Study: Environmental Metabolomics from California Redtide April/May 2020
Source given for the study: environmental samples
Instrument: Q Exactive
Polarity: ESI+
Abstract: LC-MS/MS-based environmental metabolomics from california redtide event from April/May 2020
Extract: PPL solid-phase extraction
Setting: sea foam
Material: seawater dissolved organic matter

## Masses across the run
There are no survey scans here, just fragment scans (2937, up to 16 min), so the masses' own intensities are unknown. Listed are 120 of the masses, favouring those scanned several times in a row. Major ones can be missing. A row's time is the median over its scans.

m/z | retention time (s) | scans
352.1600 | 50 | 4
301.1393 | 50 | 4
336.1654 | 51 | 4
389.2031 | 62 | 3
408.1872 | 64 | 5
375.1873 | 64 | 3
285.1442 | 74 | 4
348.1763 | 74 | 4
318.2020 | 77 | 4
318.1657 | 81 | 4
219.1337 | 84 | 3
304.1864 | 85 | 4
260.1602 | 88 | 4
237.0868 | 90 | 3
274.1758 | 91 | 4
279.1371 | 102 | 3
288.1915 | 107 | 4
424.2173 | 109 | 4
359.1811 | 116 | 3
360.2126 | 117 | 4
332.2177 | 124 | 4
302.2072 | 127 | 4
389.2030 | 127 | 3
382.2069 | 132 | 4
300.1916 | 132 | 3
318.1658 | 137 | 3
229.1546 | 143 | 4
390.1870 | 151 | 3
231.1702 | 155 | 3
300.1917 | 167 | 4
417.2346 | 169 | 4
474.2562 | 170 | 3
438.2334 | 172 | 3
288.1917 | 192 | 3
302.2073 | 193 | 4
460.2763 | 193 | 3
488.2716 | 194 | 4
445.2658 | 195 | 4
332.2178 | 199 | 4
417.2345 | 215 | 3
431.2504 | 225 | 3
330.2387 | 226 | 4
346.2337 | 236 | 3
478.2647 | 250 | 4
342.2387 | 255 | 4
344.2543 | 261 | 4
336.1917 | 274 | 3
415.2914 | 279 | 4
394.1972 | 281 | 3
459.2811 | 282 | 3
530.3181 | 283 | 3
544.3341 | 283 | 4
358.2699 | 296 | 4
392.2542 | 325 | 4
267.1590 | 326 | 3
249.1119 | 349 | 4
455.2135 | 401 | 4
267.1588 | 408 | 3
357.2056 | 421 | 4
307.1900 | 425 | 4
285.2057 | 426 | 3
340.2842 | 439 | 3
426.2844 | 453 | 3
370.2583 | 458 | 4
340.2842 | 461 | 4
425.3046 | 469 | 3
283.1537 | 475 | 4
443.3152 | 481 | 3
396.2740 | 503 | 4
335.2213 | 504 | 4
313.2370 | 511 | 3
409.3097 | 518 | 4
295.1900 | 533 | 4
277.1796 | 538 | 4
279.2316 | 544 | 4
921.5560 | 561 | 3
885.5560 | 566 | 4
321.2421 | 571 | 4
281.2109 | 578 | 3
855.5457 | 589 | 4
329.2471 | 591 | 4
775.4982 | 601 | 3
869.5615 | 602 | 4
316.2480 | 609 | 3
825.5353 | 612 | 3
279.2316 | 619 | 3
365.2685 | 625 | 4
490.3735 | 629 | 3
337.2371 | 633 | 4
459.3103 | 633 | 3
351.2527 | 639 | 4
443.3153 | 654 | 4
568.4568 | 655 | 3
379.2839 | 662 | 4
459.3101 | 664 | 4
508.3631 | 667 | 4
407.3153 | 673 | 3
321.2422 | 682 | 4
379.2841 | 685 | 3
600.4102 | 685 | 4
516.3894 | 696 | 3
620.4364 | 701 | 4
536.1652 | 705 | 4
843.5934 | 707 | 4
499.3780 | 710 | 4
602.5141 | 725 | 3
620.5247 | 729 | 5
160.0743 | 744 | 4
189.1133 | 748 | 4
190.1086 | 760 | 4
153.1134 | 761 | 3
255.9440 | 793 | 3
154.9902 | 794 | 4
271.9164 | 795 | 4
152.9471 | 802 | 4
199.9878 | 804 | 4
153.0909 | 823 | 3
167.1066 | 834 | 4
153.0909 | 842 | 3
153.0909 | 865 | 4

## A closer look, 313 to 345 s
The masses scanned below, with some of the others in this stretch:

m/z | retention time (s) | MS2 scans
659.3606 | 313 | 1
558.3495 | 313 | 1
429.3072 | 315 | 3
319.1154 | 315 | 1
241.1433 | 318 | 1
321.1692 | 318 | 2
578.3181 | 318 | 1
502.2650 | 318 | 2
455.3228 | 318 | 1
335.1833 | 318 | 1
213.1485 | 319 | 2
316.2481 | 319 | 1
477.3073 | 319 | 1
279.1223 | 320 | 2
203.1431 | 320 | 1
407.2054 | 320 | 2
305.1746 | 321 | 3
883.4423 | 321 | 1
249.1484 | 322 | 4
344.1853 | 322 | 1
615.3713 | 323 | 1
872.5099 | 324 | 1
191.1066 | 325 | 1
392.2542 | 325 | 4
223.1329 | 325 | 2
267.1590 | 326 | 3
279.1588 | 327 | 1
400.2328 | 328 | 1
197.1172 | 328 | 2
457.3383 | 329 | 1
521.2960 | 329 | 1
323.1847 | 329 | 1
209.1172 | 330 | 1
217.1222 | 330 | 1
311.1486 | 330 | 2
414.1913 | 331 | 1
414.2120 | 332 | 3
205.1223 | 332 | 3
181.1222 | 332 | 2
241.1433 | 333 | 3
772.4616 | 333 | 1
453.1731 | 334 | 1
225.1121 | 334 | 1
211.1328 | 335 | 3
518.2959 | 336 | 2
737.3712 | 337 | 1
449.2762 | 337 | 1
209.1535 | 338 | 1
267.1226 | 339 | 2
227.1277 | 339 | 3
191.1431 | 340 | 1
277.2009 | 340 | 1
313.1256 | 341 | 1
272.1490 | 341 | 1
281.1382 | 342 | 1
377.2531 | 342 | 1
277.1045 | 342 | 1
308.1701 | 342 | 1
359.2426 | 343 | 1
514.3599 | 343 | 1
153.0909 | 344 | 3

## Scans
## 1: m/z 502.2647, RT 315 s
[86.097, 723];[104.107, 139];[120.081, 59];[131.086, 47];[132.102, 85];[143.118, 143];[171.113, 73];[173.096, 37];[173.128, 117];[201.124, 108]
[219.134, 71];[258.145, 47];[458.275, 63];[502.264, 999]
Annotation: Low-mass fragments fit 173.128 C8H17N2O2+, 171.113 C8H15N2O2+, 143.118 C7H15N2O+, 132.102 C6H14NO2+, 120.081 C8H10N+, 104.107 C5H14NO+, 86.097 C5H12N+. No formula scored well. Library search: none.

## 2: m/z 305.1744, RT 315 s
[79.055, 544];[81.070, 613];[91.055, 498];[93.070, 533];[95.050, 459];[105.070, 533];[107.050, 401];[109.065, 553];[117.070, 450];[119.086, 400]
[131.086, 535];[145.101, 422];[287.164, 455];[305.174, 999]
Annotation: Ion formula C18H25O4+; adduct and structure open.
Annotated peaks: 79.055 C6H7+; 81.070 C6H9+; 91.055 C7H7+; 93.070 C7H9+; 95.050 C6H7O+; 105.070 C8H9+; 107.050 C7H7O+; 109.065 C7H9O+; 117.070 C9H9+; 119.086 C9H11+; 287.164 C18H23O3+ (loss of H2O); 305.174 C18H25O4+ precursor

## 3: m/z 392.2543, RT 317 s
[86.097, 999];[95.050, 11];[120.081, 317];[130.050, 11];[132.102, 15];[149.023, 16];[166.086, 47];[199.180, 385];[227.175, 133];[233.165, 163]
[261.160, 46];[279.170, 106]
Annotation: Likely formula C21H33N3O4 ([M+H]+, ion C21H34N3O4+).
Structure candidates for C21H33N3O4 [M+H]+, most likely first: 0.14 Leu-Leu-Phe, CC(C)CC(N)C(=O)NC(CC(C)C)C(=O)NC(Cc1ccccc1)C(=O)O; 0.05 Ile-Leu-Phe, CCC(C)C(N)C(=O)NC(CC(C)C)C(=O)NC(Cc1ccccc1)C(=O)O; 0.04 Ile-Ile-Phe, CCC(C)C(N)C(=O)NC(C(=O)NC(Cc1ccccc1)C(=O)O)C(C)CC; 0.03 Leu-Ile-Phe, CCC(C)C(NC(=O)C(N)CC(C)C)C(=O)NC(Cc1ccccc1)C(=O)O; 0.74 none of these
Annotated peaks: 86.097 C5H12N+; 120.081 C8H10N+; 166.086 C9H12NO2+; 199.180 C11H23N2O+; 227.175 C12H23N2O2+; 233.165 C14H21N2O+; 261.160 C15H21N2O2+; 279.170 C15H23N2O3+

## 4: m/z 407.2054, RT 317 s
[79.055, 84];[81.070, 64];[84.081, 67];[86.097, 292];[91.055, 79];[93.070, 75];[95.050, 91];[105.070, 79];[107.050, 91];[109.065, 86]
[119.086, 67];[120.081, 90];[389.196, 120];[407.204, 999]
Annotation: Mass differences fit H2O to 389.196. Low-mass fragments fit 120.081 C8H10N+, 119.086 C9H11+, 109.065 C7H9O+, 107.050 C7H7O+, 105.070 C8H9+, 95.050 C6H7O+, 93.070 C7H9+, 91.055 C7H7+, 81.070 C6H9+. No formula scored well. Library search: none.

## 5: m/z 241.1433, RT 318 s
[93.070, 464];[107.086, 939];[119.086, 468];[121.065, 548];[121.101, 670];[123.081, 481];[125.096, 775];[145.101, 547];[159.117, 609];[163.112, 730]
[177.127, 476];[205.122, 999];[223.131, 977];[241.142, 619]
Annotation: Mass differences fit 2 H2O to 205.122, CH2O2 + H2O to 177.127. Low-mass fragments fit 163.112 C11H15O+, 125.096 C8H13O+, 121.065 C8H9O+, 119.086 C9H11+, 107.086 C8H11+, 93.070 C7H9+. No formula scored well. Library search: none.

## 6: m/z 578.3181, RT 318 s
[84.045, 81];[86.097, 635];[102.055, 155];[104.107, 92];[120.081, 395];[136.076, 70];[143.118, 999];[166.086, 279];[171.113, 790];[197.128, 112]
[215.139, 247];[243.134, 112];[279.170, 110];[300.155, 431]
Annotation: Likely formula C28H43N5O8 ([M+H]+, ion C28H44N5O8+).
Annotated peaks: 84.045 C4H6NO+; 86.097 C5H12N+; 102.055 C4H8NO2+; 104.107 C5H14NO+; 120.081 C8H10N+; 136.076 C8H10NO+; 143.118 C7H15N2O+; 166.086 C9H12NO2+; 171.113 C8H15N2O2+; 197.128 C10H17N2O2+; 215.139 C10H19N2O3+; 243.134 C11H19N2O4+; 279.170 C15H23N2O3+; 300.155 C13H22N3O5+

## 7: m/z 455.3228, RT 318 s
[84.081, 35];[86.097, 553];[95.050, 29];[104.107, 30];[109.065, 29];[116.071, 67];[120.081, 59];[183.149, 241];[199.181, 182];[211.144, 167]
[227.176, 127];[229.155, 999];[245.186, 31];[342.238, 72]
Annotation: Likely formula C23H42N4O5 ([M+H]+, ion C23H43N4O5+). Likely class: Polypeptides.
Annotated peaks: 86.097 C5H12N+; 116.071 C5H10NO2+; 120.081 C8H10N+; 183.149 C10H19N2O+; 199.181 C11H23N2O+; 211.144 C11H19N2O2+; 227.176 C12H23N2O2+; 229.155 C11H21N2O3+; 342.238 C17H32N3O4+

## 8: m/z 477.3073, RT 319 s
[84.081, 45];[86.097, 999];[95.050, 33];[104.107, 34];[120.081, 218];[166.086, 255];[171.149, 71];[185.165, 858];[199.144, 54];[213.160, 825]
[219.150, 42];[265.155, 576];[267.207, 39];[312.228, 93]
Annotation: Likely formula C25H40N4O5 ([M+H]+, ion C25H41N4O5+). Likely class: Polypeptides.
Structure candidates for C25H40N4O5 [M+H]+, most likely first: 0.11 CC(C)CC(N)C(=O)NC(C(=O)NC(C(=O)NC(Cc1ccccc1)C(=O)O)C(C)C)C(C)C (in silico); 0.07 CCC(C)C(N)C(=O)NC(C(=O)NC(C(=O)NC(Cc1ccccc1)C(=O)O)C(C)C)C(C)C (in silico); 0.82 none of these
Annotated peaks: 84.081 C5H10N+; 86.097 C5H12N+; 120.081 C8H10N+; 166.086 C9H12NO2+; 171.149 C9H19N2O+; 185.165 C10H21N2O+; 199.144 C10H19N2O2+; 213.160 C11H21N2O2+; 219.150 C13H19N2O+; 265.155 C14H21N2O3+; 312.228 C16H30N3O3+

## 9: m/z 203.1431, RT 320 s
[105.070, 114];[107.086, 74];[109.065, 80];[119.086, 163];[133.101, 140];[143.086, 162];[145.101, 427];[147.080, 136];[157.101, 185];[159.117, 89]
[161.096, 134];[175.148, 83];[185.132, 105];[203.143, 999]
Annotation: Ion formula C14H19O+; adduct and structure open.
Annotated peaks: 105.070 C8H9+ (loss of C6H10O); 107.086 C8H11+ (loss of C6H8O); 109.065 C7H9O+ (loss of C7H10); 119.086 C9H11+ (loss of C5H8O); 143.086 C11H11+ (loss of C3H8O); 147.080 C10H11O+ (loss of C4H8); 157.101 C12H13+ (loss of C2H6O); 159.117 C12H15+ (loss of C2H4O); 161.096 C11H13O+ (loss of C3H6); 175.148 C13H19+ (loss of CO); 185.132 C14H17+ (loss of H2O); 203.143 C14H19O+ precursor

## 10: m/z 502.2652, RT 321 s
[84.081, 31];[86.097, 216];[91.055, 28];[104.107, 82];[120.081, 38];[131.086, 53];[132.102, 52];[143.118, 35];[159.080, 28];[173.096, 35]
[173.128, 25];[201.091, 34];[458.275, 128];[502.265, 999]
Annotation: Low-mass fragments fit 173.128 C8H17N2O2+, 159.080 C11H11O+, 143.118 C7H15N2O+, 132.102 C6H14NO2+, 120.081 C8H10N+, 104.107 C5H14NO+, 91.055 C7H7+, 86.097 C5H12N+, 84.081 C5H10N+. No formula scored well. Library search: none.

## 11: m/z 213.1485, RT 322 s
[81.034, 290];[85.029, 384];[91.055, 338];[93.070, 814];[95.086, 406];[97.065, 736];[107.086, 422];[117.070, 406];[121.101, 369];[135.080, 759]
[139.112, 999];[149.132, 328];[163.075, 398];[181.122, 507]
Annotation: Ion formula C12H21O3+; adduct and structure open.
Annotated peaks: 81.034 C5H5O+; 85.029 C4H5O2+; 91.055 C7H7+; 93.070 C7H9+; 95.086 C7H11+; 97.065 C6H9O+; 107.086 C8H11+; 117.070 C9H9+; 135.080 C9H11O+; 139.112 C9H15O+ (loss of C3H6O2); 149.132 C11H17+ (loss of CH2O2 + H2O); 181.122 C11H17O2+ (loss of CH4O)

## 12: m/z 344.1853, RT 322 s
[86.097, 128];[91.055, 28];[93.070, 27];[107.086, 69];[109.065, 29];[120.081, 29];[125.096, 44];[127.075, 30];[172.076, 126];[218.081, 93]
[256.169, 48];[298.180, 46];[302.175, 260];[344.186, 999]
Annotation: Ion formula C20H26NO4+; adduct and structure open.
Annotated peaks: 86.097 C5H12N+; 91.055 C7H7+; 93.070 C7H9+; 107.086 C8H11+; 109.065 C7H9O+; 120.081 C8H10N+; 125.096 C8H13O+; 127.075 C7H11O2+; 172.076 C11H10NO+; 218.081 C12H12NO3+; 256.169 C17H22NO+ (loss of C3H4O3); 298.180 C19H24NO2+ (loss of CH2O2); 302.175 C18H24NO3+ (loss of C2H2O); 344.186 C20H26NO4+ precursor

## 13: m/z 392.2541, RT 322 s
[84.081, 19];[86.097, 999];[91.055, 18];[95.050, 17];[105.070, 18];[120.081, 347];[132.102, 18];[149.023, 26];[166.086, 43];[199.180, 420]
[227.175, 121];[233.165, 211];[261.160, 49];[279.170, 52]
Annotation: Tentatively Leu-Leu-Phe, CC(C)CC(N)C(=O)NC(CC(C)C)C(=O)NC(Cc1ccccc1)C(=O)O or a related isomer (C21H33N3O4, [M+H]+).
Structure candidates for C21H33N3O4 [M+H]+, most likely first: 0.21 Leu-Leu-Phe, CC(C)CC(N)C(=O)NC(CC(C)C)C(=O)NC(Cc1ccccc1)C(=O)O; 0.05 Ile-Leu-Phe, CCC(C)C(N)C(=O)NC(CC(C)C)C(=O)NC(Cc1ccccc1)C(=O)O; 0.05 Leu-Ile-Phe, CCC(C)C(NC(=O)C(N)CC(C)C)C(=O)NC(Cc1ccccc1)C(=O)O; 0.04 Ile-Ile-Phe, CCC(C)C(N)C(=O)NC(C(=O)NC(Cc1ccccc1)C(=O)O)C(C)CC; 0.65 none of these
Annotated peaks: 86.097 C5H12N+; 120.081 C8H10N+; 166.086 C9H12NO2+; 199.180 C11H23N2O+; 227.175 C12H23N2O2+; 233.165 C14H21N2O+; 261.160 C15H21N2O2+; 279.170 C15H23N2O3+

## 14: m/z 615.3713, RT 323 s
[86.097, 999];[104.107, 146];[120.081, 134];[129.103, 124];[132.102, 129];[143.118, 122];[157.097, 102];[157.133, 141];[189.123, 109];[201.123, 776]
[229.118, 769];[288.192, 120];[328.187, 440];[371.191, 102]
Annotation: Low-mass fragments fit 157.133 C8H17N2O+, 157.097 C7H13N2O2+, 143.118 C7H15N2O+, 132.102 C6H14NO2+, 129.103 C6H13N2O+, 120.081 C8H10N+, 104.107 C5H14NO+, 86.097 C5H12N+. Tentative formulas, best first: C28H51N6O9+, score 0.14. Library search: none.

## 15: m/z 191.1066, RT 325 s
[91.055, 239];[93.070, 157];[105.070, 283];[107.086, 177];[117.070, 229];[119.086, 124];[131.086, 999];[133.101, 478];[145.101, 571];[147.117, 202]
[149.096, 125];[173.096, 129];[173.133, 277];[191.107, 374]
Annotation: Ion formula C12H15O2+; adduct and structure open.
Annotated peaks: 91.055 C7H7+; 93.070 C7H9+ (loss of C5H6O2); 105.070 C8H9+ (loss of C4H6O2); 107.086 C8H11+ (loss of C4H4O2); 117.070 C9H9+ (loss of C3H6O2); 119.086 C9H11+ (loss of C3H4O2); 147.117 C11H15+ (loss of CO2); 149.096 C10H13O+ (loss of C2H2O); 173.096 C12H13O+ (loss of H2O); 191.107 C12H15O2+ precursor

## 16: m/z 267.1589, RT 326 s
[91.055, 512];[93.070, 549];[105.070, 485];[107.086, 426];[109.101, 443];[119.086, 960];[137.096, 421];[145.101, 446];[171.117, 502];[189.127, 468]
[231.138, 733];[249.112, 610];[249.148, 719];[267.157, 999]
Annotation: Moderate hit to Verrucarol, CC1=CC2OC3CC(O)C(C)(C2(CO)CC1)C31CO1; C15H22O4 as [M+H]+. The formula is firmer than the structure.
Annotated peaks: 91.055 C7H7+; 93.070 C7H9+; 105.070 C8H9+; 107.086 C8H11+; 109.101 C8H13+; 119.086 C9H11+; 171.117 C13H15+; 189.127 C13H17O+ (loss of C2H6O3); 231.138 C15H19O2+ (loss of 2 H2O); 249.148 C15H21O3+ (loss of H2O); 267.157 C15H23O4+ precursor

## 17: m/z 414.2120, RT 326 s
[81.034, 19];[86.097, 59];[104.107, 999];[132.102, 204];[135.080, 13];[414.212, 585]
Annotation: Low-mass fragments fit 132.102 C6H14NO2+, 104.107 C5H14NO+, 86.097 C5H12N+. Tentative formulas, best first: C20H32NO8+, score 0.89. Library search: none.

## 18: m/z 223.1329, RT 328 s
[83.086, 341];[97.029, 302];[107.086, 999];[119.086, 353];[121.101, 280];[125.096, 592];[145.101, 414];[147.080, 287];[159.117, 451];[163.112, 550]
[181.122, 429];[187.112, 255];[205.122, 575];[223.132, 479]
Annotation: Ion formula C13H19O3+; adduct and structure open.
Annotated peaks: 83.086 C6H11+; 97.029 C5H5O2+; 107.086 C8H11+; 119.086 C9H11+; 125.096 C8H13O+ (loss of C5H6O2); 147.080 C10H11O+ (loss of C3H8O2); 159.117 C12H15+ (loss of CH2O2 + H2O); 163.112 C11H15O+ (loss of C2H4O2); 181.122 C11H17O2+ (loss of C2H2O); 187.112 C13H15O+ (loss of 2 H2O); 205.122 C13H17O2+ (loss of H2O); 223.132 C13H19O3+ precursor

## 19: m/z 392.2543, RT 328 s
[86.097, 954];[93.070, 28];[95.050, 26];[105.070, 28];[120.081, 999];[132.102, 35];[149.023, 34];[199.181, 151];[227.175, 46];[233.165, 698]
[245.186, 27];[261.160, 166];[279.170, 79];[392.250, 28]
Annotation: Tentatively Phe-Leu-Ile, CCC(C)C(NC(=O)C(CC(C)C)NC(=O)C(N)Cc1ccccc1)C(=O)O or a related isomer (C21H33N3O4, [M+H]+).
Annotated peaks: 86.097 C5H12N+; 120.081 C8H10N+; 199.181 C11H23N2O+; 227.175 C12H23N2O2+; 233.165 C14H21N2O+; 261.160 C15H21N2O2+; 279.170 C15H23N2O3+

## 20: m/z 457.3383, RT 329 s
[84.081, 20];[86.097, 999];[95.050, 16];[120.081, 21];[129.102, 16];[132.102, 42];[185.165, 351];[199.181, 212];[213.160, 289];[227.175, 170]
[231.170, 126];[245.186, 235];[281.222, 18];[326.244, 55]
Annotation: Likely formula C23H44N4O5 ([M+H]+, ion C23H45N4O5+).
Annotated peaks: 86.097 C5H12N+; 132.102 C6H14NO2+; 185.165 C10H21N2O+; 199.181 C11H23N2O+; 213.160 C11H21N2O2+; 227.175 C12H23N2O2+; 231.170 C11H23N2O3+; 245.186 C12H25N2O3+; 326.244 C17H32N3O3+

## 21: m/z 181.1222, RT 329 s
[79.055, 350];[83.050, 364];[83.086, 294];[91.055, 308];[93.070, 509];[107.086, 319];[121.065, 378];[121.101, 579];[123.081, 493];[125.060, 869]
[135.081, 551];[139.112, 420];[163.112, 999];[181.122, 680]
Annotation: Ion formula C11H17O2+; adduct and structure open.
Annotated peaks: 79.055 C6H7+; 83.050 C5H7O+ (loss of C6H10O); 83.086 C6H11+ (loss of C5H6O2); 91.055 C7H7+ (loss of C4H10O2); 93.070 C7H9+ (loss of C4H8O2); 107.086 C8H11+ (loss of C3H6O2); 121.065 C8H9O+ (loss of C3H8O); 125.060 C7H9O2+ (loss of C4H8); 135.081 C9H11O+ (loss of C2H6O); 139.112 C9H15O+ (loss of C2H2O); 163.112 C11H15O+ (loss of H2O); 181.122 C11H17O2+ precursor

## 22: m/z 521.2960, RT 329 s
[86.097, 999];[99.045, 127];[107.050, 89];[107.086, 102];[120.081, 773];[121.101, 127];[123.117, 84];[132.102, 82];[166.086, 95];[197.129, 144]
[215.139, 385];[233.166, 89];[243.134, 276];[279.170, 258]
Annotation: Ion formula C26H41N4O7+; adduct and structure open.
Annotated peaks: 86.097 C5H12N+; 99.045 C5H7O2+; 107.050 C7H7O+; 107.086 C8H11+; 120.081 C8H10N+; 123.117 C9H15+; 132.102 C6H14NO2+; 166.086 C9H12NO2+; 197.129 C10H17N2O2+; 215.139 C10H19N2O3+; 233.166 C14H21N2O+; 243.134 C11H19N2O4+; 279.170 C15H23N2O3+

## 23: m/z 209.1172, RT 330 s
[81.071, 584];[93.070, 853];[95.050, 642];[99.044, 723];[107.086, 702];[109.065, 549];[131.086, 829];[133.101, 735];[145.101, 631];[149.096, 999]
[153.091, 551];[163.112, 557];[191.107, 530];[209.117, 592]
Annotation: Ion formula C12H17O3+; adduct and structure open.
Annotated peaks: 81.071 C6H9+; 93.070 C7H9+; 95.050 C6H7O+; 99.044 C5H7O2+; 107.086 C8H11+; 109.065 C7H9O+; 149.096 C10H13O+ (loss of C2H4O2); 153.091 C9H13O2+ (loss of C3H4O); 163.112 C11H15O+ (loss of CH2O2); 191.107 C12H15O2+ (loss of H2O); 209.117 C12H17O3+ precursor

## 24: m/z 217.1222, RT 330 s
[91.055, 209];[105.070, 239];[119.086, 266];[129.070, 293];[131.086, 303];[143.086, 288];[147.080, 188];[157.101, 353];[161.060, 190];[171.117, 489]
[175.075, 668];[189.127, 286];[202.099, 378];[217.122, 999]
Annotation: Ion formula C14H17O2+; adduct and structure open.
Annotated peaks: 91.055 C7H7+; 105.070 C8H9+; 119.086 C9H11+ (loss of C5H6O2); 129.070 C10H9+ (loss of C4H8O2); 143.086 C11H11+ (loss of C3H6O2); 147.080 C10H11O+ (loss of C4H6O); 157.101 C12H13+ (loss of C2H4O2); 161.060 C10H9O2+ (loss of C4H8); 171.117 C13H15+ (loss of CH2O2); 175.075 C11H11O2+ (loss of C3H6); 189.127 C13H17O+ (loss of CO); 202.099 C13H14O2+•; 217.122 C14H17O2+ precursor

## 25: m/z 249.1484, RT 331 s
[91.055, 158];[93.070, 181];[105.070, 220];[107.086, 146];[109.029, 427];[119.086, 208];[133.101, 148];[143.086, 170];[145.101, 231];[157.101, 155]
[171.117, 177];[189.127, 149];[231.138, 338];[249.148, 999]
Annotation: Ion formula C15H21O3+; adduct and structure open.
Annotated peaks: 91.055 C7H7+; 93.070 C7H9+; 105.070 C8H9+; 107.086 C8H11+; 109.029 C6H5O2+; 119.086 C9H11+; 143.086 C11H11+; 157.101 C12H13+ (loss of C3H8O3); 171.117 C13H15+ (loss of C2H6O3); 189.127 C13H17O+ (loss of C2H4O2); 231.138 C15H19O2+ (loss of H2O); 249.148 C15H21O3+ precursor

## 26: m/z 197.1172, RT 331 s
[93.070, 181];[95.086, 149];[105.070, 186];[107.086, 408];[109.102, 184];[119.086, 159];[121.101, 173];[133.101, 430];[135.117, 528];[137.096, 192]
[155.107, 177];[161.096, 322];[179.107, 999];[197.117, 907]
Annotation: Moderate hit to Loliolide, CC1(C)CC(O)CC2(C)OC(=O)C=C12; C11H16O3 as [M+H]+. The formula is firmer than the structure.
Annotated peaks: 93.070 C7H9+; 95.086 C7H11+; 105.070 C8H9+ (loss of C3H8O3); 107.086 C8H11+ (loss of C3H6O3); 109.102 C8H13+ (loss of C3H4O3); 119.086 C9H11+ (loss of C2H6O3); 135.117 C10H15+ (loss of CH2O3); 137.096 C9H13O+ (loss of C2H4O2); 161.096 C11H13O+ (loss of 2 H2O); 179.107 C11H15O2+ (loss of H2O); 197.117 C11H17O3+ precursor

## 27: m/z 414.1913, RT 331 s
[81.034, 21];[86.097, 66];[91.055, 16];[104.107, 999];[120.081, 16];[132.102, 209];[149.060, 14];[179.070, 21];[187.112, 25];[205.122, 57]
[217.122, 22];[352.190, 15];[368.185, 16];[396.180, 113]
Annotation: Formula only (level 4): C23H27NO6, [M+H]+.
Annotated peaks: 86.097 C5H12N+; 104.107 C5H14NO+; 132.102 C6H14NO2+; 205.122 C13H17O2+; 396.180 C23H26NO5+ (loss of H2O)

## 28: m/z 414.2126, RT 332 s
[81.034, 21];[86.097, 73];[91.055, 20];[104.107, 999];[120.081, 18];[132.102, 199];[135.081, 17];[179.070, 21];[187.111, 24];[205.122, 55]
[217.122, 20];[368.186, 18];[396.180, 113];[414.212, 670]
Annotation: Best ion formula, uncertain: C20H32NO8+. This ion alone may not settle the call.
Annotated peaks: 86.097 C5H12N+; 104.107 C5H14NO+; 132.102 C6H14NO2+; 205.122 C13H17O2+; 414.212 C20H32NO8+ precursor

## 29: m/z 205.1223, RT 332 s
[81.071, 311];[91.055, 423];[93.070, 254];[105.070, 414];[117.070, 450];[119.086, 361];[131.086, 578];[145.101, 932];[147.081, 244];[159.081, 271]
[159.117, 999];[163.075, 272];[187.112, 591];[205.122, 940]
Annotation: Level 3: related to the [M+H-H2O]+ ion of parthenolide, C=C1C(=O)OC2C1CCC(C)=CCCC1(C)OC21, with -C2H2 (-26.0157 Da). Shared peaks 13, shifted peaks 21. Ion formula C13H17O2+. The link is tentative.
Annotated peaks: 81.071 C6H9+; 91.055 C7H7+; 93.070 C7H9+; 105.070 C8H9+; 117.070 C9H9+ (loss of C4H8O2); 119.086 C9H11+ (loss of C4H6O2); 147.081 C10H11O+ (loss of C3H6O); 159.081 C11H11O+ (loss of C2H6O); 159.117 C12H15+ (loss of CH2O2); 163.075 C10H11O2+ (loss of C3H6); 187.112 C13H15O+ (loss of H2O); 205.122 C13H17O2+ precursor

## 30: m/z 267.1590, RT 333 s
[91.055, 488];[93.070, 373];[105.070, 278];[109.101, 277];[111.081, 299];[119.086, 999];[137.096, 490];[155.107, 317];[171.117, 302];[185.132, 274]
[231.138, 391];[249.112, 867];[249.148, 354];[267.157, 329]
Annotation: Ion formula C15H23O4+; adduct and structure open.
Annotated peaks: 91.055 C7H7+; 93.070 C7H9+; 105.070 C8H9+; 109.101 C8H13+; 111.081 C7H11O+; 119.086 C9H11+; 137.096 C9H13O+; 155.107 C9H15O2+; 171.117 C13H15+; 185.132 C14H17+; 231.138 C15H19O2+ (loss of 2 H2O); 249.148 C15H21O3+ (loss of H2O); 267.157 C15H23O4+ precursor

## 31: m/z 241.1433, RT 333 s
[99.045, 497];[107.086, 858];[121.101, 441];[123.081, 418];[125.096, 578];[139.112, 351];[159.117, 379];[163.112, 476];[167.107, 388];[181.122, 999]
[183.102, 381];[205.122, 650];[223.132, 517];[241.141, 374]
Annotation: Likely formula C13H20O4 ([M+H]+, ion C13H21O4+).
Annotated peaks: 99.045 C5H7O2+; 107.086 C8H11+; 125.096 C8H13O+; 139.112 C9H15O+; 159.117 C12H15+; 163.112 C11H15O+ (loss of C2H6O3); 167.107 C10H15O2+ (loss of C3H6O2); 181.122 C11H17O2+ (loss of C2H4O2); 183.102 C10H15O3+ (loss of C3H6O); 205.122 C13H17O2+ (loss of 2 H2O); 241.141 C13H21O4+ precursor

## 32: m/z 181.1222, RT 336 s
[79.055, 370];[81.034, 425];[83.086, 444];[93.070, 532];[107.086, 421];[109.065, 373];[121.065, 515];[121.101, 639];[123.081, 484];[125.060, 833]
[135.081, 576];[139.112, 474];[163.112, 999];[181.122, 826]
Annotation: Likely formula C11H16O2 ([M+H]+, ion C11H17O2+).
Annotated peaks: 79.055 C6H7+; 81.034 C5H5O+; 83.086 C6H11+ (loss of C5H6O2); 93.070 C7H9+ (loss of C4H8O2); 107.086 C8H11+ (loss of C3H6O2); 109.065 C7H9O+ (loss of C4H8O); 121.065 C8H9O+ (loss of C3H8O); 125.060 C7H9O2+ (loss of C4H8); 135.081 C9H11O+ (loss of C2H6O); 139.112 C9H15O+ (loss of C2H2O); 163.112 C11H15O+ (loss of H2O); 181.122 C11H17O2+ precursor

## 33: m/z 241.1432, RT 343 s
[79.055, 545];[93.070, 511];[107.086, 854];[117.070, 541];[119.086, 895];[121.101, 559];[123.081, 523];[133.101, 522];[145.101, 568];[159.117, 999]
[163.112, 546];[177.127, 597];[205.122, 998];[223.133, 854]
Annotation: Level 3: related to the [M+H-H2O]+ ion of Dihydroartemisinin, CC1CCC2C(C)C(O)OC3OC4(C)CCC1C32OO4, with -C2H2 (-26.0157 Da). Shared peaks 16, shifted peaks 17. That gives C13H21O4+. The scaffold is a hypothesis.
Annotated peaks: 79.055 C6H7+; 93.070 C7H9+; 107.086 C8H11+; 117.070 C9H9+; 119.086 C9H11+; 159.117 C12H15+; 163.112 C11H15O+ (loss of C2H6O3); 177.127 C12H17O+ (loss of CH2O2 + H2O); 205.122 C13H17O2+ (loss of 2 H2O); 223.133 C13H19O3+ (loss of H2O)

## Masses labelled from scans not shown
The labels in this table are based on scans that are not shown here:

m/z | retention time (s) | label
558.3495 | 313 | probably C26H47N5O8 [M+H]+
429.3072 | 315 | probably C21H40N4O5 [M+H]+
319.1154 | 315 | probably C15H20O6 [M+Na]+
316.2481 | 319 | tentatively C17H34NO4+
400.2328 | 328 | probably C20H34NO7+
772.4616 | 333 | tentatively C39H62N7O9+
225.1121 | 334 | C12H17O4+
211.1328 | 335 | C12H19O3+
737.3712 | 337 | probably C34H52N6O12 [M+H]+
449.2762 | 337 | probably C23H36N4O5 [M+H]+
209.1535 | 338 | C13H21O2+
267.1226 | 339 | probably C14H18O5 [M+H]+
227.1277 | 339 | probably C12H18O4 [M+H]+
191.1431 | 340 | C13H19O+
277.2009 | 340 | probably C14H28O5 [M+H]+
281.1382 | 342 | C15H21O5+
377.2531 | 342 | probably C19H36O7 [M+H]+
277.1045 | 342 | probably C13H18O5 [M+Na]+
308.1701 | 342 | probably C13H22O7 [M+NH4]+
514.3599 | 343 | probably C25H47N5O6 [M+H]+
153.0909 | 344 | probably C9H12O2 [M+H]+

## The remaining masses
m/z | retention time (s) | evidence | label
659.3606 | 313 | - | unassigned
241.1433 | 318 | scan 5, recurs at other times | unassigned (perhaps background, or a peak's tail)
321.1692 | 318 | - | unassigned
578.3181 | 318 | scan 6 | probably C28H43N5O8 [M+H]+
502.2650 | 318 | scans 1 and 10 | unassigned
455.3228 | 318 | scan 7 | probably C23H42N4O5 [M+H]+
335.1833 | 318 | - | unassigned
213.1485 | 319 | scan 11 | C12H21O3+
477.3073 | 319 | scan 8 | probably C25H40N4O5 [M+H]+
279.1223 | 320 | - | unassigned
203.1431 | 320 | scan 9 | C14H19O+
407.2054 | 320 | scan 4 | unassigned
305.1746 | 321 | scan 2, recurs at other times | C18H25O4+ (perhaps background, or a peak's tail)
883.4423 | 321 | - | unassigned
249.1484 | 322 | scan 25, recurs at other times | C15H21O3+ (perhaps background, or a peak's tail)
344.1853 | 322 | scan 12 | C20H26NO4+
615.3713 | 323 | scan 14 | unassigned
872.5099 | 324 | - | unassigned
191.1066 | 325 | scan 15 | C12H15O2+
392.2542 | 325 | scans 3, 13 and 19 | tentatively Leu-Leu-Phe or an isomer, C21H33N3O4 [M+H]+
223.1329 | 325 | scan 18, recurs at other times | C13H19O3+ (perhaps background, or a peak's tail)
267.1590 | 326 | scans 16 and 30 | tentatively Verrucarol or an isomer, C15H22O4 [M+H]+
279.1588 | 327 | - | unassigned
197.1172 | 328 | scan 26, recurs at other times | tentatively Loliolide or an isomer, C11H16O3 [M+H]+ (perhaps background, or a peak's tail)
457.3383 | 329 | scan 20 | probably C23H44N4O5 [M+H]+
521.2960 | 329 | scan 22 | C26H41N4O7+
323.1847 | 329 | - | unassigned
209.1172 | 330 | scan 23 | C12H17O3+
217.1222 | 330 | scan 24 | C14H17O2+
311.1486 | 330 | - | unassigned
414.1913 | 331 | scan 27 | probably C23H27NO6 [M+H]+
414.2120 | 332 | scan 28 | tentatively C20H32NO8+
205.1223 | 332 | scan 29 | C13H17O2+
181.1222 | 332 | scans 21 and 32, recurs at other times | probably C11H16O2 [M+H]+ (perhaps background, or a peak's tail)
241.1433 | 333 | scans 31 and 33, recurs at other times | probably C13H20O4 [M+H]+ (perhaps background, or a peak's tail)
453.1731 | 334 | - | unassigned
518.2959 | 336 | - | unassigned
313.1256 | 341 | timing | probably [M+Na]+ of the molecule that gives 308.1701 (C13H22O7)
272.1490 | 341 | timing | probably [M+NH4]+ of the molecule that gives 277.1045 (C13H18O5)
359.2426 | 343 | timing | probably [M+H-H2O]+ of the molecule that gives 377.2531 (C19H36O7)

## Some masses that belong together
- At 342 s, 2 masses probably come from one molecule, C19H36O7: 377.2531 [M+H]+ and 359.2426 [M+H-H2O]+.
- At 342 s, 2 masses probably come from one molecule, C13H18O5: 277.1045 [M+Na]+ and 272.1490 [M+NH4]+.
- At 342 s, 2 masses probably come from one molecule, C13H22O7: 308.1701 [M+NH4]+ and 313.1256 [M+Na]+.